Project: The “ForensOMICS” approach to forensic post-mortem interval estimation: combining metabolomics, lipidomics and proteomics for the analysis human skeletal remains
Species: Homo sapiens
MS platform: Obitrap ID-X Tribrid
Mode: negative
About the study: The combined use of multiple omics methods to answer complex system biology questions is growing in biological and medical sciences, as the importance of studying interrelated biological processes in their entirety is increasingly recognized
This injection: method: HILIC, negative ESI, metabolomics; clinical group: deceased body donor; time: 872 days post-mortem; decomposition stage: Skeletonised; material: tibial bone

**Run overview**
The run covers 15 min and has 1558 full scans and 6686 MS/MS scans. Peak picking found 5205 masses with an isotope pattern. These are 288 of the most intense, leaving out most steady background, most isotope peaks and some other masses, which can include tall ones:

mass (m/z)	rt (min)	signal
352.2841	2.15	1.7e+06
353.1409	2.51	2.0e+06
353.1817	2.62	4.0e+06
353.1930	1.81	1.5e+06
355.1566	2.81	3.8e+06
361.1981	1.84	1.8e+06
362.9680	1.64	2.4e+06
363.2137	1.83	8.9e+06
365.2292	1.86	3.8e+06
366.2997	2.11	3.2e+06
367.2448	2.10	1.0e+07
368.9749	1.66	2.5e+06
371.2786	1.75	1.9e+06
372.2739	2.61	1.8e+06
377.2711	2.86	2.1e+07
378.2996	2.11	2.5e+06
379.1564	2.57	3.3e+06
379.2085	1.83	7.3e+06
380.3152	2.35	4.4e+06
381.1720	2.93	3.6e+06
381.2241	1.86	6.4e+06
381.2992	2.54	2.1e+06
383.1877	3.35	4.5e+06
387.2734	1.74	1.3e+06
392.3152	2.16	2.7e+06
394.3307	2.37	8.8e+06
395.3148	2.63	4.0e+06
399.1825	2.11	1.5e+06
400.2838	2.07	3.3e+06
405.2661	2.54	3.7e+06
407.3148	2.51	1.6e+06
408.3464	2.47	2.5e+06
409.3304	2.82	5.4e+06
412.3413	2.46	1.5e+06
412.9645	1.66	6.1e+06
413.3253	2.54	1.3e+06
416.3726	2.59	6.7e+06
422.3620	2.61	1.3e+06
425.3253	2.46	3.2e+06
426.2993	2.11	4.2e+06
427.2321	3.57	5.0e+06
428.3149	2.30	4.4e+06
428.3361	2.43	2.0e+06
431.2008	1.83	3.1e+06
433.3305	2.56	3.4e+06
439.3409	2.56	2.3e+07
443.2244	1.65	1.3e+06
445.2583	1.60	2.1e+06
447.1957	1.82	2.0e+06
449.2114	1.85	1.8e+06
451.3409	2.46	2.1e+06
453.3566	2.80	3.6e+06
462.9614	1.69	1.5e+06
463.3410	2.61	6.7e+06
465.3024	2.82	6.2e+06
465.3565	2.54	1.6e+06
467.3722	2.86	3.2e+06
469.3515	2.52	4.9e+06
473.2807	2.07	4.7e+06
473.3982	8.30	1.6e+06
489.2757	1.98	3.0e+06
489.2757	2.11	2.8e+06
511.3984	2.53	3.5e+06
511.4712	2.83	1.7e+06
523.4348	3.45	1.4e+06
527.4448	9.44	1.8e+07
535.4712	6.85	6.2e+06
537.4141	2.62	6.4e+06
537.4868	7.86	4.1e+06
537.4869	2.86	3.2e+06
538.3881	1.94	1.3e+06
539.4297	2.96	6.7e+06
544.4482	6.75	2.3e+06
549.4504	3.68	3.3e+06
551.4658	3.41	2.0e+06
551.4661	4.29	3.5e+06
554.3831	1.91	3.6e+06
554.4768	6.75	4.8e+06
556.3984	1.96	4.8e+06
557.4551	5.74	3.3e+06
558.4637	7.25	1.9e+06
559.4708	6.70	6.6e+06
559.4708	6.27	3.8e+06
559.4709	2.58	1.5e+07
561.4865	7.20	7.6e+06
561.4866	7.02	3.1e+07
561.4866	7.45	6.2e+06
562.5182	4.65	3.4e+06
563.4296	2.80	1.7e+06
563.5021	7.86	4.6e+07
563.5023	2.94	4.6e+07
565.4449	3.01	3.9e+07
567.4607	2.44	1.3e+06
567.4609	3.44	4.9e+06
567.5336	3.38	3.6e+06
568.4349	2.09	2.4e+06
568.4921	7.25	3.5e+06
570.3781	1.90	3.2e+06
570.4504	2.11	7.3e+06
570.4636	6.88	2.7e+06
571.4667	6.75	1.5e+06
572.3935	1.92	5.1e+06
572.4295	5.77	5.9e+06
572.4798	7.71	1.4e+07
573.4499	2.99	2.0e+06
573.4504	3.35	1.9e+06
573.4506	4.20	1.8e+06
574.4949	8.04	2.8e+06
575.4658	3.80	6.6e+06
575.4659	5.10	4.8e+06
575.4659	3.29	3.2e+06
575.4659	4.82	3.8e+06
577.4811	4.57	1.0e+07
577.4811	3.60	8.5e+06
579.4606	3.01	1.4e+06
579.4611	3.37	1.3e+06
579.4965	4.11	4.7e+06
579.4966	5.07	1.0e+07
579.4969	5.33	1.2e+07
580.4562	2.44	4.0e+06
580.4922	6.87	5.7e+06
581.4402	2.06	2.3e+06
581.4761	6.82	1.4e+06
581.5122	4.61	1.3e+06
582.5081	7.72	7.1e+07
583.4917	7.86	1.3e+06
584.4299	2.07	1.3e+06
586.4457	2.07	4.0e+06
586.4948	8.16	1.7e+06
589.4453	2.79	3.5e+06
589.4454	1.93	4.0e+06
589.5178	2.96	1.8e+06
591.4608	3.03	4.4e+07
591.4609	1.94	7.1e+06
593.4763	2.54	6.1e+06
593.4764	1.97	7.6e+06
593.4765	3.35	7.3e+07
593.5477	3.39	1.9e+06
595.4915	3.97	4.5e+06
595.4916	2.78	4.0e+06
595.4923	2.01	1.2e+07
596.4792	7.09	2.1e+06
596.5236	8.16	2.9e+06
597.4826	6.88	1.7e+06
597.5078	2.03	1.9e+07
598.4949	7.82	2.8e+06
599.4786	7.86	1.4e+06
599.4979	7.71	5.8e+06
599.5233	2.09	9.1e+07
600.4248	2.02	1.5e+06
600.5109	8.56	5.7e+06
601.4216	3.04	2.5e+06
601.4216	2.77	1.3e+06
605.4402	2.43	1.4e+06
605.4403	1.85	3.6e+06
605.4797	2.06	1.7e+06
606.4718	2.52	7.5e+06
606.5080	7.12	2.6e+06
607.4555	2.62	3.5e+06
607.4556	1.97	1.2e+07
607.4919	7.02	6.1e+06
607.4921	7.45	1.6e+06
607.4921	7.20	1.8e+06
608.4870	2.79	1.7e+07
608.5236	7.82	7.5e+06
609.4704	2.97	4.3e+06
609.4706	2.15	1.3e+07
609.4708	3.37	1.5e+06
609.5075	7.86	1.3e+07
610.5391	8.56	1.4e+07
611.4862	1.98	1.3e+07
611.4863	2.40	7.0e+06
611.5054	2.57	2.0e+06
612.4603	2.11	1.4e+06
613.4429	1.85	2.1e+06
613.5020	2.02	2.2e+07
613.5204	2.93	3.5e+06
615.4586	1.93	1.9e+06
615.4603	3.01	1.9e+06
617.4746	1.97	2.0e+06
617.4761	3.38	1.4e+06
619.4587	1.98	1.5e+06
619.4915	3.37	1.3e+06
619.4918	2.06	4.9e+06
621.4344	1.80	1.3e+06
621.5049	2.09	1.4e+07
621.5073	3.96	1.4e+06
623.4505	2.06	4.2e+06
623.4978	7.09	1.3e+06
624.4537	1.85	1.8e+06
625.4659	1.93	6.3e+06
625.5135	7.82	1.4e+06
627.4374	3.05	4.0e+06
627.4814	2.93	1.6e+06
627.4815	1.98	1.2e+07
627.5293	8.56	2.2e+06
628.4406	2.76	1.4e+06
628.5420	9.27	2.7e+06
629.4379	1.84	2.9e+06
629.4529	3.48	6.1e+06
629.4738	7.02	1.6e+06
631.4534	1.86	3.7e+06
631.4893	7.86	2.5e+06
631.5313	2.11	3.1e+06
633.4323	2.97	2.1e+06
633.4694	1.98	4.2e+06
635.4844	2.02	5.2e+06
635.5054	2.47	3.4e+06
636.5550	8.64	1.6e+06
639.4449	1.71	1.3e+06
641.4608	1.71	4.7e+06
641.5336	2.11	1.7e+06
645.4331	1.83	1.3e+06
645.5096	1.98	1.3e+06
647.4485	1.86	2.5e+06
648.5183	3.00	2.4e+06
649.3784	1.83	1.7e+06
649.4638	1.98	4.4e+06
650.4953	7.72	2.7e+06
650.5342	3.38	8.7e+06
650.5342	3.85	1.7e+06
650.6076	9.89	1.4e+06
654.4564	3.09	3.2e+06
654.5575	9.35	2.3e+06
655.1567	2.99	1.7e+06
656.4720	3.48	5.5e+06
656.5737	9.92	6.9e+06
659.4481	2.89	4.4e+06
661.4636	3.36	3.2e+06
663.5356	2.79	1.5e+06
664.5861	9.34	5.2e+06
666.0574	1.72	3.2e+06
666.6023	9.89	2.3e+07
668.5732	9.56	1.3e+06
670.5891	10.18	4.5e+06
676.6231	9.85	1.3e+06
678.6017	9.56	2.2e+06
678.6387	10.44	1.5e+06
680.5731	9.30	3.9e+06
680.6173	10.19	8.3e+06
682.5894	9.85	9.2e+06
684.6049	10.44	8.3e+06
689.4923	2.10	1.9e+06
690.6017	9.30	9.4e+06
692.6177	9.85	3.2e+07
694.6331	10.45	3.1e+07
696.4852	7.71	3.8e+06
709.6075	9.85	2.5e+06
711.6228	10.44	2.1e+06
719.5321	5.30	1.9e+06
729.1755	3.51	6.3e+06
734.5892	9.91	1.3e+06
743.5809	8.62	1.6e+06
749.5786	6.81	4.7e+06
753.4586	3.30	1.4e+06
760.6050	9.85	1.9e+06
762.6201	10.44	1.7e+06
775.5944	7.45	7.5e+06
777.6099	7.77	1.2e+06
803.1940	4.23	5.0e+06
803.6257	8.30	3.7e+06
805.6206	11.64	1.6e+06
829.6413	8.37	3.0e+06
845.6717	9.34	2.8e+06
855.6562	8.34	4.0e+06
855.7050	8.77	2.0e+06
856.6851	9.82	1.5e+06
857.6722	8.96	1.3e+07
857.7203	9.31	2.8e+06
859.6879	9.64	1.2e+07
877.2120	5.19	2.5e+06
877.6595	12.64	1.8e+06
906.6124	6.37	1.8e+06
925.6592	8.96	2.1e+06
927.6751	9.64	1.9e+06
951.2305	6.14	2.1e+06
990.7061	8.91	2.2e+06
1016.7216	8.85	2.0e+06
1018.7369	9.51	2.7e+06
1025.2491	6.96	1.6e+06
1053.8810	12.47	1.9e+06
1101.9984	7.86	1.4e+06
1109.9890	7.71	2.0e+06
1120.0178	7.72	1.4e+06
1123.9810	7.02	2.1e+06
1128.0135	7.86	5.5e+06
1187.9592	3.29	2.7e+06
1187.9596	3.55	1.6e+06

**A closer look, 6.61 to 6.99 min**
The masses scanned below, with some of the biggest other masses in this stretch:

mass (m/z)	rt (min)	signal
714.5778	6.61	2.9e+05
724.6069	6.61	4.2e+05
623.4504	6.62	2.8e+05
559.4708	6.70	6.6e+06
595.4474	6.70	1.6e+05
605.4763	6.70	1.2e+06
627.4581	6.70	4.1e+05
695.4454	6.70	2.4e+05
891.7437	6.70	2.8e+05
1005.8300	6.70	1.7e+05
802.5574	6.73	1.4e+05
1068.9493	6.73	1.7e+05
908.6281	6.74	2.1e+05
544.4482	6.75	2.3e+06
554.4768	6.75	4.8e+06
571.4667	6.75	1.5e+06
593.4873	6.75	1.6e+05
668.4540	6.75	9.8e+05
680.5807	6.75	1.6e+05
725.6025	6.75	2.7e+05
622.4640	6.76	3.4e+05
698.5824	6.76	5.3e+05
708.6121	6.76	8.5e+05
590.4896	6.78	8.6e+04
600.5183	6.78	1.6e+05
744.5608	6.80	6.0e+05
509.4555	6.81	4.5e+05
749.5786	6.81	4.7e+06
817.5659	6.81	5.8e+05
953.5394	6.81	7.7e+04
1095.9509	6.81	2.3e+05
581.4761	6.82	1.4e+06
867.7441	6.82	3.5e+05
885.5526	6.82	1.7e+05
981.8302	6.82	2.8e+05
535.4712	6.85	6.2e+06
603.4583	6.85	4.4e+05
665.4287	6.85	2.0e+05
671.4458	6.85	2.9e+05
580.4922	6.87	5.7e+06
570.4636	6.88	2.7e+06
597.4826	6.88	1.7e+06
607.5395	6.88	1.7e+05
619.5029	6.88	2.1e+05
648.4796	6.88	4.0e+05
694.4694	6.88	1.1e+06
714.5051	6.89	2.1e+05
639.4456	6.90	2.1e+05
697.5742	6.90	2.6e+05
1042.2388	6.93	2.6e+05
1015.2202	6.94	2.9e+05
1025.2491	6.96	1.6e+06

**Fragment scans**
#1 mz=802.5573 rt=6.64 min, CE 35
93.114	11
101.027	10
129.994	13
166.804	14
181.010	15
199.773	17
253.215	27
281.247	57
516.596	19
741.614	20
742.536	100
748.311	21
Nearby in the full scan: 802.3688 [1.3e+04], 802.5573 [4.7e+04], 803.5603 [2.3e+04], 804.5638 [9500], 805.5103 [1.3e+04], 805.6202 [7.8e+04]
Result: [M+HCOO]- of PC 16:1_18:1, C42H80NO8P (rule-based lipid annotation).
Peaks:
  m/z 253.215 C16H29O2-
  m/z 281.247 C18H33O2-
  m/z 742.536 C41H77NO8P-

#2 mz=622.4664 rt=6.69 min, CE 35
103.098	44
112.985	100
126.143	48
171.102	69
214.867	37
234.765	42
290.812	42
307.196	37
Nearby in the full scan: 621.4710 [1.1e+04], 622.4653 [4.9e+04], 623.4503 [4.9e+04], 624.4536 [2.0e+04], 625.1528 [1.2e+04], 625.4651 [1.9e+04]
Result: Best ion formula, uncertain: C34H65NNaO7-. Another ion of the same compound would help confirm this.

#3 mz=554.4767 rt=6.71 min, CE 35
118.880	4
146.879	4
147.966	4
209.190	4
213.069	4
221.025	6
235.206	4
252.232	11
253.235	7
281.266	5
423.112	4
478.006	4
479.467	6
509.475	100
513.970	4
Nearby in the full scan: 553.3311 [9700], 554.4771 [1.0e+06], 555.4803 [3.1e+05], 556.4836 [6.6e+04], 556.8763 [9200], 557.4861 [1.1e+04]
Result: The ion is C33H64NO5-. Class: Sphingolipids. This scan alone may not settle the call.
Peaks:
  m/z 235.206 C16H27O-
  m/z 252.232 C16H30NO-

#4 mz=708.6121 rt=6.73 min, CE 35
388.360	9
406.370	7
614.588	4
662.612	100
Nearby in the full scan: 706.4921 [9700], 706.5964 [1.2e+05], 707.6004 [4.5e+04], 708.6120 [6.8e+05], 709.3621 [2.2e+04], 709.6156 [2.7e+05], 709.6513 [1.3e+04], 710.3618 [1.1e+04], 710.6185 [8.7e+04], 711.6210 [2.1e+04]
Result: The ion is C43H82NO6-.
Peaks:
  m/z 388.360 C26H46NO-
  m/z 406.370 C26H48NO2-
  m/z 662.612 C42H80NO4-

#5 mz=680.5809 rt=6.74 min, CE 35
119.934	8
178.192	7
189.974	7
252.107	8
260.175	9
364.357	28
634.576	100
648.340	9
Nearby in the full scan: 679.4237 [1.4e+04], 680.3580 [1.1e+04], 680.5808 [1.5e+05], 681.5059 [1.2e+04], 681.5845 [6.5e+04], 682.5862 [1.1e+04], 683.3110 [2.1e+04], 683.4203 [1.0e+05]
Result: Best ion formula, uncertain: C41H78NO6-.
Peaks:
  m/z 364.357 C24H46NO-
  m/z 634.576 C40H76NO4-

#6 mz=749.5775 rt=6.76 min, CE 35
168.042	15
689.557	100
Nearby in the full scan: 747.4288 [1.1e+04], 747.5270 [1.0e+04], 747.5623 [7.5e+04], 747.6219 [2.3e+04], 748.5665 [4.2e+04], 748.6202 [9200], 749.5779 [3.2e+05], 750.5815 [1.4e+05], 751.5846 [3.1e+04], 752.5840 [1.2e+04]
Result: Likely the lipid SM 34:0;O2 (C39H81N2O6P, [M+HCOO]-).
Peaks:
  m/z 168.042 C4H11NO4P-
  m/z 689.557 C38H78N2O6P-

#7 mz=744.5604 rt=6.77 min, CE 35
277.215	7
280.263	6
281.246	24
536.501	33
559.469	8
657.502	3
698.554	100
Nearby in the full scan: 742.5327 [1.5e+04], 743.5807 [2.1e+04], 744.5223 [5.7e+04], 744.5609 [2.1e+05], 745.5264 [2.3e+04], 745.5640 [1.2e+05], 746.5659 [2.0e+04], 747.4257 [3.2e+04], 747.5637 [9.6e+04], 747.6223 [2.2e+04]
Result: The ion is C41H78NO10-. Class: Sphingolipids.
Peaks:
  m/z 277.215 C18H29O2-
  m/z 280.263 C18H34NO-
  m/z 281.246 C18H33O2-
  m/z 536.501 C34H66NO3-
  m/z 698.554 C40H76NO8-

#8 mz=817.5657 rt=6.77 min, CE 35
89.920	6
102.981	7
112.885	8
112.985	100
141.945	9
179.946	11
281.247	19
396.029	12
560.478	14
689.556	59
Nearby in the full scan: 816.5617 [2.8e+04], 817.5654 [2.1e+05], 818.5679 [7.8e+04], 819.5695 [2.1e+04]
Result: Elutes with scan 6, and the two masses fit one molecule, C39H81N2O6P, as [M+HCOO]- there and [M+HCOO+HCOONa]- here. That would make the ion C41H83N2NaO10P-.
Peaks:
  m/z 112.985 C2H2NaO4-
  m/z 560.478 C32H67NO4P-

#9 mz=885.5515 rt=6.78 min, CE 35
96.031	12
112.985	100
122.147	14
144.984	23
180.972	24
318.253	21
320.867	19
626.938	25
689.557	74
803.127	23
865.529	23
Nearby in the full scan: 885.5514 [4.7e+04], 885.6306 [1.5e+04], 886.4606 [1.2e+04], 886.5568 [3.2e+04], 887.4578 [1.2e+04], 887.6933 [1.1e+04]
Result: Best ion formula, uncertain: C47H82O13P-. This scan alone may not settle the call. Some main peaks are unassigned, so the spectrum may be mixed.

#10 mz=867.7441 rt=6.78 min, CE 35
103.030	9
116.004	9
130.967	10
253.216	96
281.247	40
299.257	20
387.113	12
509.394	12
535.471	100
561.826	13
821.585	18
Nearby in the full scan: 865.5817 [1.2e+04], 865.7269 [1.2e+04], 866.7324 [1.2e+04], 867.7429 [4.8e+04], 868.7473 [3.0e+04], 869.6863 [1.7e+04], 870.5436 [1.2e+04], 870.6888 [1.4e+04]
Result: Best ion formula, uncertain: C56H99O6-. This scan alone may not settle the call.
Peaks:
  m/z 253.216 C16H29O2-
  m/z 281.247 C18H33O2-
  m/z 299.257 C18H35O3-
  m/z 509.394 C34H53O3-
  m/z 535.471 C34H63O4-

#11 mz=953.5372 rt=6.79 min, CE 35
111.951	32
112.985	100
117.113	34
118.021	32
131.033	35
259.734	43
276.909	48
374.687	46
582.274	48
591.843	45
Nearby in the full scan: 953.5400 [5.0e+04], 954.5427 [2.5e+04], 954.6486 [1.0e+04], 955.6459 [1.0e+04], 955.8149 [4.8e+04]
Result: Best ion formula, uncertain: C48H83NaO15P-. Another ion of the same compound would help confirm this. Some main peaks are unassigned, so the spectrum may be mixed.

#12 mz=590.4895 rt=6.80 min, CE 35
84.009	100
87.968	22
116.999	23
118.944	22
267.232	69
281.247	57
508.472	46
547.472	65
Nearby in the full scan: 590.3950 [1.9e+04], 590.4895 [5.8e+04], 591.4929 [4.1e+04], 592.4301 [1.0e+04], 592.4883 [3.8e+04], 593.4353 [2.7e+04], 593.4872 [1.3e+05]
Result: Ranked ion formulas (unconfirmed): C35H64N3O4- 0.26; C34H69ClNO4- 0.09.

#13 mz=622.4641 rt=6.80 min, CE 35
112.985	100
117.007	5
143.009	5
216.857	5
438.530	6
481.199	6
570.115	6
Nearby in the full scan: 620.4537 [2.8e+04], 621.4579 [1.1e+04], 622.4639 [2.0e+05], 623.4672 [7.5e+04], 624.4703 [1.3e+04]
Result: Appears at about the same time as scan 3, and together they fit one molecule, C32H63NO3, as [M+HCOO]- there and [M+HCOO+HCOONa]- here. So this ion is probably C34H65NNaO7-.
Peaks:
  m/z 112.985 C2H2NaO4-

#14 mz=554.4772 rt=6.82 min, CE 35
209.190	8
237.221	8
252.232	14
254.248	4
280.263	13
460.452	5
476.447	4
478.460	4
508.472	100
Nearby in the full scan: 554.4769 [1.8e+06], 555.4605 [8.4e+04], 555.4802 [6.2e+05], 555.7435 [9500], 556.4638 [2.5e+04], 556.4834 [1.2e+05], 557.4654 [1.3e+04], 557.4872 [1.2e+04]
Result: The ion is C33H64NO5-. Class: Sphingolipids.
Peaks:
  m/z 209.190 C14H25O-
  m/z 237.221 C16H29O-
  m/z 252.232 C16H30NO-
  m/z 280.263 C18H34NO-
  m/z 460.452 C31H58NO-
  m/z 478.460 C31H60NO2-
  m/z 508.472 C32H62NO3-

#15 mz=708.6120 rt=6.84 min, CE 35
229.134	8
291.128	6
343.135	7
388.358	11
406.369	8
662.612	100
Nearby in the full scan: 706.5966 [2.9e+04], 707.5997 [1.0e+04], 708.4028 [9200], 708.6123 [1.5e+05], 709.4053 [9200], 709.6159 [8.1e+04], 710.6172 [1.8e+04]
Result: The ion is C43H82NO6-. Class: Sphingolipids.
Peaks:
  m/z 388.358 C26H46NO-
  m/z 406.369 C26H48NO2-
  m/z 662.612 C42H80NO4-

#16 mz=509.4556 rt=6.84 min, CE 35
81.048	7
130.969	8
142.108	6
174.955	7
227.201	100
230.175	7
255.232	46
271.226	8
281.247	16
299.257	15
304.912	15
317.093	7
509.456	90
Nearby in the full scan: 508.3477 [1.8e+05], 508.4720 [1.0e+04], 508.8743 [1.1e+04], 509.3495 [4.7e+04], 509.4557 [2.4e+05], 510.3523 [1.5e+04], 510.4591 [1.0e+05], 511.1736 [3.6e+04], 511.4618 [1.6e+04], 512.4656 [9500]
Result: Ion C32H61O4-, likely [M-H]- of C32H62O4; structure open.
Peaks:
  m/z 227.201 C14H27O2-
  m/z 255.232 C16H31O2-
  m/z 271.226 C16H31O3-
  m/z 281.247 C18H33O2-
  m/z 299.257 C18H35O3-
  m/z 509.456 C32H61O4- precursor
Structure candidates for C32H62O4 [M-H]-, most likely first:
  8-tetradecanoyloxyoctadecanoic acid, CCCCCCCCCCCCCC(=O)OC(CCCCCCCCCC)CCCCCCC(=O)O 0.06
  11-tetradecanoyloxyoctadecanoic acid, CCCCCCCCCCCCCC(=O)OC(CCCCCCC)CCCCCCCCCC(=O)O 0.06
  7-tetradecanoyloxyoctadecanoic acid, CCCCCCCCCCCCCC(=O)OC(CCCCCCCCCCC)CCCCCC(=O)O 0.05
  not listed 0.83

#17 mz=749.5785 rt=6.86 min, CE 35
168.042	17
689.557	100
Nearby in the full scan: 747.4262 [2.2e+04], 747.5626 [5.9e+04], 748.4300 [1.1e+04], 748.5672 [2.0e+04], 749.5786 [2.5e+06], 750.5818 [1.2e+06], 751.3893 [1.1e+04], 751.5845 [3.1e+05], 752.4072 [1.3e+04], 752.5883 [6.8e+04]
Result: Likely the lipid SM 34:0;O2 (C39H81N2O6P, [M+HCOO]-).
Peaks:
  m/z 168.042 C4H11NO4P-
  m/z 689.557 C38H78N2O6P-

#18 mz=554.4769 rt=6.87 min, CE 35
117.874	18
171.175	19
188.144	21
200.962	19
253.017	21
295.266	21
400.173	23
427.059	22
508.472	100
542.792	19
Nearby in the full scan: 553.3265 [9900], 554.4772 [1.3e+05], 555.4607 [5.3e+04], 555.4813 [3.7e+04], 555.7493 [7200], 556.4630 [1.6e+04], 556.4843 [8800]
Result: Best ion formula, uncertain: C33H64NO5-.

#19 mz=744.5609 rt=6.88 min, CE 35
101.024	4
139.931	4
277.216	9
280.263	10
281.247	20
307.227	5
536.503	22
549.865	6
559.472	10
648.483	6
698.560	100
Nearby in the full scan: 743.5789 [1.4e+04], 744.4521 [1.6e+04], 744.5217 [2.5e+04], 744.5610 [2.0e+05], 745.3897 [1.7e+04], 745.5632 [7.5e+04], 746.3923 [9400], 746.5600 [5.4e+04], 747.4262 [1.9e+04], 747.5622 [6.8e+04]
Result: The ion is C41H78NO10-. Class: Sphingolipids.
Peaks:
  m/z 101.024 C4H5O3-
  m/z 277.216 C18H29O2-
  m/z 280.263 C18H34NO-
  m/z 281.247 C18H33O2-
  m/z 307.227 C19H31O3-
  m/z 536.503 C34H66NO3-
  m/z 648.483 C38H66NO7-
  m/z 698.560 C40H76NO8-

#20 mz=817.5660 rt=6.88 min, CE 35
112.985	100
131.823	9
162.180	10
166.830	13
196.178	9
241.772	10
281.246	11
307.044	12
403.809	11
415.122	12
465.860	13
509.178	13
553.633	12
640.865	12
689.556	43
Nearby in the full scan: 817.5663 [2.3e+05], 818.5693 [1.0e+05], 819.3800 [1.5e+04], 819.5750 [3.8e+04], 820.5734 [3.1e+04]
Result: Elutes with scan 6, and together they fit one molecule, C39H81N2O6P, as [M+HCOO]- there and [M+HCOO+HCOONa]- here. That would make the ion C41H83N2NaO10P-.
Peaks:
  m/z 112.985 C2H2NaO4-

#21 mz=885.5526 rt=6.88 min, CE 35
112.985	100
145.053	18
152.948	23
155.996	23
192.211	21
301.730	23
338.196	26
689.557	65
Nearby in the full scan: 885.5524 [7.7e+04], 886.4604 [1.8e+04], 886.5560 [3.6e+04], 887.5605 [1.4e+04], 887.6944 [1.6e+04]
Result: Best ion formula, uncertain: C47H82O13P-. This scan alone may not settle the call. Some main peaks are unassigned, so the spectrum may be mixed.

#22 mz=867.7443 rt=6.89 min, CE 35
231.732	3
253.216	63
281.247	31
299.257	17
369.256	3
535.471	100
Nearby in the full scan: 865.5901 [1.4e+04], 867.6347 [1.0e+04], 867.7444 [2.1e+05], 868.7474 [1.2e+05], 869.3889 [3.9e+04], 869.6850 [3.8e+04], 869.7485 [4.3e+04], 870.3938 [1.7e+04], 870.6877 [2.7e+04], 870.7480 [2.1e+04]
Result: Best ion formula, uncertain: C56H99O6-. This scan alone may not settle the call.
Peaks:
  m/z 253.216 C16H29O2-
  m/z 281.247 C18H33O2-
  m/z 299.257 C18H35O3-
  m/z 535.471 C34H63O4-

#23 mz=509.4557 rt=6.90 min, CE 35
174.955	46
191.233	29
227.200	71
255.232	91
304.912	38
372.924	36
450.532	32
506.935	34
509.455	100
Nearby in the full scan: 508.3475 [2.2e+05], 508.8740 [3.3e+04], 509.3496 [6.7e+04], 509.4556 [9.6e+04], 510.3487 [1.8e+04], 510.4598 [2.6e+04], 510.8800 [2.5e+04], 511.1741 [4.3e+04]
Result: Best ion formula, uncertain: C32H61O4-. The spectrum may be mixed.

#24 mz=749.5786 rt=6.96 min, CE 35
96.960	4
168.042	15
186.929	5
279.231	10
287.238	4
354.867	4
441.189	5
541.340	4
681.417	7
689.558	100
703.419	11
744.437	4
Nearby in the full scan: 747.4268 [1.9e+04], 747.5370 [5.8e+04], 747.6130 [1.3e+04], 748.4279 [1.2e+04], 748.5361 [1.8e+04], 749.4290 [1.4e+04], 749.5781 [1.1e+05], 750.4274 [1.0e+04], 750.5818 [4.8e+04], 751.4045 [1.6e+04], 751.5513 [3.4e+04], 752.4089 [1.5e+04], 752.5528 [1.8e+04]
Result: Fragments are those of a sphingomyelin. Mass fits SM 34:0;O2, C39H81N2O6P, as [M+HCOO]-.
Peaks:
  m/z 168.042 C4H11NO4P-
  m/z 279.231 C18H31O2-
  m/z 689.558 C38H78N2O6P-

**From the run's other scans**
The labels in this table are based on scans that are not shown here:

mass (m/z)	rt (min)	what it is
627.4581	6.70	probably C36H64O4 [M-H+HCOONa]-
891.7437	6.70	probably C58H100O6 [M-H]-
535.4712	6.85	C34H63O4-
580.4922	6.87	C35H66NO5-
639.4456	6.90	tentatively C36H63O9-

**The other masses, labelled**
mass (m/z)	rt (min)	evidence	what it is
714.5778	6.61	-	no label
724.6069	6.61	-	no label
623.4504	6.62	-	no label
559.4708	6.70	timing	probably [M-H]- of the molecule that gives 627.4581 (C36H64O4)
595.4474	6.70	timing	probably [M+Cl]- of the molecule that gives 627.4581 (C36H64O4)
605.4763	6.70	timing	probably [M+HCOO]- of the molecule that gives 627.4581 (C36H64O4)
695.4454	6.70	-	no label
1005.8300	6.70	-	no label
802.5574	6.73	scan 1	PC 16:1_18:1, C42H80NO8P [M+HCOO]-
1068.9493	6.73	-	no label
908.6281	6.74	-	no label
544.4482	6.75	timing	probably [M+Cl]- of the molecule that gives 554.4768 (C32H63NO3)
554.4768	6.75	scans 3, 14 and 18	probably C33H64NO5-, which with 544.4482 and 571.4667 fits [M+HCOO]- of C32H63NO3
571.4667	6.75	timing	probably [M+NO3]- of the molecule that gives 554.4768 (C32H63NO3)
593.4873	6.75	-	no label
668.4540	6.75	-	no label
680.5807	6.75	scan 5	tentatively C41H78NO6-
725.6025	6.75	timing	probably [M+NO3]- of the molecule that gives 708.6121 (C42H81NO4)
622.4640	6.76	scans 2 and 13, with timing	tentatively C34H65NNaO7-, though it may just be [M+NO3]- of the molecule that gives 627.4581 (C36H64O4)
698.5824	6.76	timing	probably [M+Cl]- of the molecule that gives 708.6121 (C42H81NO4)
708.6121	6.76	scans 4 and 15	C43H82NO6-, which with 698.5824 and 725.6025 fits [M+HCOO]- of C42H81NO4
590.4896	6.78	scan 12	no label
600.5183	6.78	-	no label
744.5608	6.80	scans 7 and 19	C41H78NO10-
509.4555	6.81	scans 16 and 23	probably C32H62O4 [M-H]-
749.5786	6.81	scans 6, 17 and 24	likely SM 34:0;O2, C39H81N2O6P [M+HCOO]-
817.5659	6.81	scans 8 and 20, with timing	probably [M+HCOO+HCOONa]- of the molecule that gives 749.5786 (likely SM 34:0;O2)
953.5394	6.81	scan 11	tentatively C48H83NaO15P- (the spectrum may be mixed)
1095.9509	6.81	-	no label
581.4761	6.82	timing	probably [M+HCOO]- of the molecule that gives 535.4712 (C34H64O4)
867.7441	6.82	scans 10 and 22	tentatively C56H99O6-
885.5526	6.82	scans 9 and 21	tentatively C47H82O13P- (the spectrum may be mixed)
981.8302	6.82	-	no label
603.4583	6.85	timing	probably [M-H+HCOONa]- of the molecule that gives 535.4712 (C34H64O4)
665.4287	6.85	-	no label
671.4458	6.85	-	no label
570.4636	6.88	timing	probably [M+Cl]- of the molecule that gives 580.4922 (C34H65NO3)
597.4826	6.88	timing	probably [M+NO3]- of the molecule that gives 580.4922 (C34H65NO3)
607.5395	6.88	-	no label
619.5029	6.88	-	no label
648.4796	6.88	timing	probably [M+HCOO+HCOONa]- of the molecule that gives 580.4922 (C34H65NO3)
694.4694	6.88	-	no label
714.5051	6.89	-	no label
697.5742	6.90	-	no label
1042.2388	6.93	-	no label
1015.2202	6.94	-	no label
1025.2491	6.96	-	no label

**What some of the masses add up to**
- At 6.70 min, 4 masses probably come from one molecule, C36H64O4: 627.4581 [M-H+HCOONa]-, 559.4708 [M-H]-, 605.4763 [M+HCOO]- and 595.4474 [M+Cl]-.
- At 6.75 min, 3 masses probably come from one molecule, C32H63NO3: 554.4768 [M+HCOO]-, 544.4482 [M+Cl]- and 571.4667 [M+NO3]-.
- At 6.76 min, 3 masses probably come from one molecule, C42H81NO4: 708.6121 [M+HCOO]-, 698.5824 [M+Cl]- and 725.6025 [M+NO3]-.
- At 6.81 min, 2 masses probably come from one molecule, likely SM 34:0;O2 (C39H81N2O6P): 749.5786 [M+HCOO]- and 817.5659 [M+HCOO+HCOONa]-.
- At 6.85 min, 3 masses probably come from one molecule, C34H64O4: 535.4712 [M-H]-, 581.4761 [M+HCOO]- and 603.4583 [M-H+HCOONa]-.
- At 6.87 min, 4 masses probably come from one molecule, C34H65NO3: 580.4922 [M+HCOO]-, 570.4636 [M+Cl]-, 597.4826 [M+NO3]- and 648.4796 [M+HCOO+HCOONa]-.